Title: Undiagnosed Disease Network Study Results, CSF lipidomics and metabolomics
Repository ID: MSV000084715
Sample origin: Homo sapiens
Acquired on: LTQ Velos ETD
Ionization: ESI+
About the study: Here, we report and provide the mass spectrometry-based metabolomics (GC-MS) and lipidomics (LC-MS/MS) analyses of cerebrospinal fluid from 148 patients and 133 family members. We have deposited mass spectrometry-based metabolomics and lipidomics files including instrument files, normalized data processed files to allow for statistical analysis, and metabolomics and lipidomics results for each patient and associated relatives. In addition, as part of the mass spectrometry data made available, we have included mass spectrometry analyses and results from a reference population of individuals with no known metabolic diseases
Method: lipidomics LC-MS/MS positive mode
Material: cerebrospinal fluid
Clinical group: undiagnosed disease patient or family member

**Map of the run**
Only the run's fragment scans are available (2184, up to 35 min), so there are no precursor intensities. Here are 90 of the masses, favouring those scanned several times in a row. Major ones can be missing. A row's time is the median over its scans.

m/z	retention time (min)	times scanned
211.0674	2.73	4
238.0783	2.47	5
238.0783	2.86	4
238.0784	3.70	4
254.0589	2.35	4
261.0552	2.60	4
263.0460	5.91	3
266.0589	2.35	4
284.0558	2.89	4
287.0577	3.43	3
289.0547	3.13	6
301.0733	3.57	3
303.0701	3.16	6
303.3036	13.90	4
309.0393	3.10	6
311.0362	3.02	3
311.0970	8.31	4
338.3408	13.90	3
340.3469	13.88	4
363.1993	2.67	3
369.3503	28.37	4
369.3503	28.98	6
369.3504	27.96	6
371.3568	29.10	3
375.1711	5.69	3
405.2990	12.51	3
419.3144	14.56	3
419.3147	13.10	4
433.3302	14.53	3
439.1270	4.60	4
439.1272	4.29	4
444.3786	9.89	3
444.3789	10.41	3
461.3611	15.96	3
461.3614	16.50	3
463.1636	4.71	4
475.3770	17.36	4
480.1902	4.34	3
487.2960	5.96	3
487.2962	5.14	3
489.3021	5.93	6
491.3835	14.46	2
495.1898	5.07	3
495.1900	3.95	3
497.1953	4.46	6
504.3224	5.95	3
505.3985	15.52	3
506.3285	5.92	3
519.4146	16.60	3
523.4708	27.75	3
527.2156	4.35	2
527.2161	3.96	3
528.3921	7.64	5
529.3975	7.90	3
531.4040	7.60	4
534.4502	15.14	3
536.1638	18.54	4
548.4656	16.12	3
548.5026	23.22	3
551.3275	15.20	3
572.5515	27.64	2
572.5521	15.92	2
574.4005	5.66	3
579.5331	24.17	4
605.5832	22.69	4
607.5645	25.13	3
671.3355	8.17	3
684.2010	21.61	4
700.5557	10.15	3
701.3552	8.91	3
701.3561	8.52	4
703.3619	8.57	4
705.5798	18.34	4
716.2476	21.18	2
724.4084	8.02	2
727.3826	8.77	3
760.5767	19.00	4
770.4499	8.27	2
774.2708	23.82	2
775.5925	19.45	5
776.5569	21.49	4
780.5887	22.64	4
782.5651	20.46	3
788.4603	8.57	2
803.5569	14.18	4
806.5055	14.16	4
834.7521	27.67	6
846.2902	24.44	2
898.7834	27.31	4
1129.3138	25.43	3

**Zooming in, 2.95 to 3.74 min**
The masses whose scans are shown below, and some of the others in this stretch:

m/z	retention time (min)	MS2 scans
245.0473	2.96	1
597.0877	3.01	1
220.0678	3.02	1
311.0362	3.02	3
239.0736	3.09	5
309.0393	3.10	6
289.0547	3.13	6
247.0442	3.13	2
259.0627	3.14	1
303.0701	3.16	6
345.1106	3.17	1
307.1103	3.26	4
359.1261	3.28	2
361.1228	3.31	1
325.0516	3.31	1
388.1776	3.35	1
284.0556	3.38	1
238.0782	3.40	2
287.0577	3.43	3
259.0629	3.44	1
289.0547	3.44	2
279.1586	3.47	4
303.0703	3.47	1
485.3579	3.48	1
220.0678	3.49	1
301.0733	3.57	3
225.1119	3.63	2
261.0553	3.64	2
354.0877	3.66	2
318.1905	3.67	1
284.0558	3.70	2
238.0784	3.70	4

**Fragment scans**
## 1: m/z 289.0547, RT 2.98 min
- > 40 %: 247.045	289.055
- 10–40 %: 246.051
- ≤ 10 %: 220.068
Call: Tentatively Flupyradifurone, O=C1C=C(N(Cc2ccc(Cl)nc2)CC(F)F)CO1 (C12H11ClF2N2O2, [M+H]+). This scan alone may not settle the call.
Peak formulas, by exact mass: 247.045 C10H10ClF2N2O+ (C2H2O lost); 289.055 precursor
Chance of each structure for C12H11ClF2N2O2 [M+H]+: 0.59 Flupyradifurone, O=C1C=C(N(Cc2ccc(Cl)nc2)CC(F)F)CO1; 0.41 something else

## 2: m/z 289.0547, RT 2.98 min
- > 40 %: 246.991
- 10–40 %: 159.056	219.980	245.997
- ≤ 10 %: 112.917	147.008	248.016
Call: Tentative composition C12H12ClF2N2O2+. This scan alone may not settle the call. Some main peaks are unassigned, so the spectrum may be mixed.

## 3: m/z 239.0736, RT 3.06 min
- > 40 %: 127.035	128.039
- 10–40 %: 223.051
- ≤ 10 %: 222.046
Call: Likely Rufinamide, NC(=O)c1cn(Cc2c(F)cccc2F)nn1 (C10H8F2N4O, [M+H]+). Class: Carboxylic acids and derivatives.
Peak formulas, by exact mass: 127.035 C7H5F2+ (piece *Cc1c(F)cccc1F); 128.039 C5H5FN2O+•; 222.046 C10H6F2N3O+ (NH3 lost)
Chance of each structure for C10H8F2N4O [M+H]+: 0.89 Rufinamide, NC(=O)c1cn(Cc2c(F)cccc2F)nn1; 0.06 1-[(2,6-difluorophenyl)methyl]-1,2,4-triazole-3-carboxamide, NC(=O)c1ncn(Cc2c(F)cccc2F)n1; 0.03 O=C(NCc1ccc(F)c(F)c1)c1ncn[nH]1; 0.02 something else

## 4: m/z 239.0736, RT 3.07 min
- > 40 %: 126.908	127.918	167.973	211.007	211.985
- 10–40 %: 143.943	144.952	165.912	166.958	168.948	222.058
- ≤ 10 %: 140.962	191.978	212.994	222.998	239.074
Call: Ion formula C10H9F2N4O+; adduct and structure open. This scan alone may not settle the call. Some main peaks are unassigned, so the spectrum may be mixed.

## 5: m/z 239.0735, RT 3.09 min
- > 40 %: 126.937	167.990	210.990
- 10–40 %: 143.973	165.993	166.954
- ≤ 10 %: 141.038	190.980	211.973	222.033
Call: Ion formula C10H9F2N4O+; adduct and structure open. This scan alone may not settle the call. Some main peaks are unassigned, so the spectrum may be mixed.

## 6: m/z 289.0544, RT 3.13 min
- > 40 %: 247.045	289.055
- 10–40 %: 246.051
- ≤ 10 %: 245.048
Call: Tentatively Flupyradifurone, O=C1C=C(N(Cc2ccc(Cl)nc2)CC(F)F)CO1 (C12H11ClF2N2O2, [M+H]+). This scan alone may not settle the call.
Peak formulas, by exact mass: 245.048 C10H11ClFN2O2+ (C2HF lost); 247.045 C10H10ClF2N2O+ (C2H2O lost); 289.055 precursor
Chance of each structure for C12H11ClF2N2O2 [M+H]+: 0.59 Flupyradifurone, O=C1C=C(N(Cc2ccc(Cl)nc2)CC(F)F)CO1; 0.41 something else

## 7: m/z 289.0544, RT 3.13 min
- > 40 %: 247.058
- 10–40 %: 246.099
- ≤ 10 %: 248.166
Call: Tentatively Flupyradifurone, O=C1C=C(N(Cc2ccc(Cl)nc2)CC(F)F)CO1 (C12H11ClF2N2O2, [M+H]+).
Peak formulas, by exact mass: 247.058 C11H12ClF2NO+•
Chance of each structure for C12H11ClF2N2O2 [M+H]+: 0.65 Flupyradifurone, O=C1C=C(N(Cc2ccc(Cl)nc2)CC(F)F)CO1; 0.35 something else

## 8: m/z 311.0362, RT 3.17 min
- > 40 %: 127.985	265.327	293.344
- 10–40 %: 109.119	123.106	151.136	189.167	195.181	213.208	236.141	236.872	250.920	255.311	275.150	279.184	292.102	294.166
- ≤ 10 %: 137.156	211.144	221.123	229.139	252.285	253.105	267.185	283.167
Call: Tentative composition C12H11ClF2N2NaO2+. This ion alone may not settle the call.

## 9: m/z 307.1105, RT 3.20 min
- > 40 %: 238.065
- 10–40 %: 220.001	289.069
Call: Tentative composition C15H19N2O3S+.
Peak formulas, by exact mass: 238.065 C12H14O3S+•

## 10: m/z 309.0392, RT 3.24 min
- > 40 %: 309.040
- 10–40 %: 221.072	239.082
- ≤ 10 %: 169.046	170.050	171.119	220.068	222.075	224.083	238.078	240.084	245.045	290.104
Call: Tentatively Oxazepam, O=C1Nc2ccc(Cl)cc2C(c2ccccc2)=NC1O (C15H11ClN2O2, [M+Na]+). This ion alone may not settle the call.
Peak formulas, by exact mass: 221.072 C14H9N2O+ (CH2ClNaO lost); 239.082 C14H11N2O2+ (CClNa lost); 309.040 precursor

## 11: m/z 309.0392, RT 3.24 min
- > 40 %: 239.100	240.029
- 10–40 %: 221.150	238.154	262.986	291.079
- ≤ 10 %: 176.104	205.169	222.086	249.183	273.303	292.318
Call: Tentative composition C15H11ClN2NaO2+. This ion alone may not settle the call. Some main peaks are unassigned, so the spectrum may be mixed.

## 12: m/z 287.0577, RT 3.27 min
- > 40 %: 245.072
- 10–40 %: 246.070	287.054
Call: Ion formula C15H12ClN2O2+; adduct and structure open. This scan alone may not settle the call. Some main peaks are unassigned, so the spectrum may be mixed.

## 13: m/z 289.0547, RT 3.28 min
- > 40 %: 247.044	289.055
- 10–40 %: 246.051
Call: Tentatively Flupyradifurone, O=C1C=C(N(Cc2ccc(Cl)nc2)CC(F)F)CO1 (C12H11ClF2N2O2, [M+H]+). This scan alone may not settle the call.
Peak formulas, by exact mass: 247.044 C10H10ClF2N2O+ (C2H2O lost); 289.055 precursor
Chance of each structure for C12H11ClF2N2O2 [M+H]+: 0.59 Flupyradifurone, O=C1C=C(N(Cc2ccc(Cl)nc2)CC(F)F)CO1; 0.41 something else

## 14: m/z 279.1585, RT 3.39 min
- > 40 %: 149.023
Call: [M+H]+ of C16H22O4; a weak lead is Dibutyl phthalate, CCCCOC(=O)c1ccccc1C(=O)OCCCC or something close to it. Class: Benzene and substituted derivatives.
Peak formulas, by exact mass: 149.023 C8H5O3+ (C8H18O lost)

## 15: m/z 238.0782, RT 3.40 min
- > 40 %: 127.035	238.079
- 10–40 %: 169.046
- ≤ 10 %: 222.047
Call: [M+H]+ of C11H9F2N3O; a weak lead is Fc1ccc(C2(Cn3cncn3)CO2)c(F)c1 or something close to it.
Peak formulas, by exact mass: 127.035 C7H5F2+ (C4H5N3O lost); 169.046 C9H7F2O+ (C2H3N3 lost); 222.047 C10H6F2N3O+ (CH4 lost); 238.079 precursor
Chance of each structure for C11H9F2N3O [M+H]+: 0.25 Fc1ccc(C2(Cn3cncn3)CO2)c(F)c1; 0.75 something else

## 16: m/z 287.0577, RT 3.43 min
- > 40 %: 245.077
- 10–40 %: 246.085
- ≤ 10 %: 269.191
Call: Tentative composition C15H12ClN2O2+. This scan alone may not settle the call. Some main peaks are unassigned, so the spectrum may be mixed.

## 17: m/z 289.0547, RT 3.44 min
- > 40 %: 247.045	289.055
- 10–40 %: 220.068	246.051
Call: Formula candidates: C11H13O9+, score 0.50. If right, neutral C11H12O9, [M+H]+. Precursor loses C2H2O to 247.045.

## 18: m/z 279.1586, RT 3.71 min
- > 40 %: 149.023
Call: C16H23O4+; most likely C16H22O4 as [M+H]+. No structure assigned. Class: Benzene and substituted derivatives.
Peak formulas, by exact mass: 149.023 C8H5O3+ (C8H18O lost)

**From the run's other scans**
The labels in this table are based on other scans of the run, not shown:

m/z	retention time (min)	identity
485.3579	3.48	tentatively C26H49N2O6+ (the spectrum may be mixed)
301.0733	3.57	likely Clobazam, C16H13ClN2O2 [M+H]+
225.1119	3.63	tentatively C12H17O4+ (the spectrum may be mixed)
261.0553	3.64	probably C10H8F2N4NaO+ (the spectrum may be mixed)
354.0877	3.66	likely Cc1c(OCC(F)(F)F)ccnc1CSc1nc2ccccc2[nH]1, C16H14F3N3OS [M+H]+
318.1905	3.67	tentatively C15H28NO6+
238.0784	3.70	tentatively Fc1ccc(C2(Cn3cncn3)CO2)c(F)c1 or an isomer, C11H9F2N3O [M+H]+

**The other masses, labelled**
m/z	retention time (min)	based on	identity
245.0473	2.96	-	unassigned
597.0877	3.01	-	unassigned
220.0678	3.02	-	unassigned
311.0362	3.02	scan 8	tentatively C12H11ClF2N2NaO2+
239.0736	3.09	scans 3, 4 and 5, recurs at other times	likely Rufinamide, C10H8F2N4O [M+H]+ (perhaps background, or a peak's tail)
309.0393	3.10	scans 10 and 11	tentatively Oxazepam, C15H11ClN2O2 [M+Na]+
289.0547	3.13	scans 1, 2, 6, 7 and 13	tentatively Flupyradifurone, C12H11ClF2N2O2 [M+H]+
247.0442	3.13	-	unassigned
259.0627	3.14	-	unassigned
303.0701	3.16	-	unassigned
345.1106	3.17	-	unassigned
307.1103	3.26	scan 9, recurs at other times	tentatively C15H19N2O3S+ (perhaps background, or a peak's tail)
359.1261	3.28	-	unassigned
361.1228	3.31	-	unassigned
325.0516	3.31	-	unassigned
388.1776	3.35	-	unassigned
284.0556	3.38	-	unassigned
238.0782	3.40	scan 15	tentatively Fc1ccc(C2(Cn3cncn3)CO2)c(F)c1 or an isomer, C11H9F2N3O [M+H]+
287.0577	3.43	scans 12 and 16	probably C15H12ClN2O2+ (the spectrum may be mixed)
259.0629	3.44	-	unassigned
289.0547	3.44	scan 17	unassigned
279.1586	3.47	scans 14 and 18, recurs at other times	tentatively Dibutyl phthalate or an isomer, C16H22O4 [M+H]+, usually a lab contaminant (perhaps background, or a peak's tail)
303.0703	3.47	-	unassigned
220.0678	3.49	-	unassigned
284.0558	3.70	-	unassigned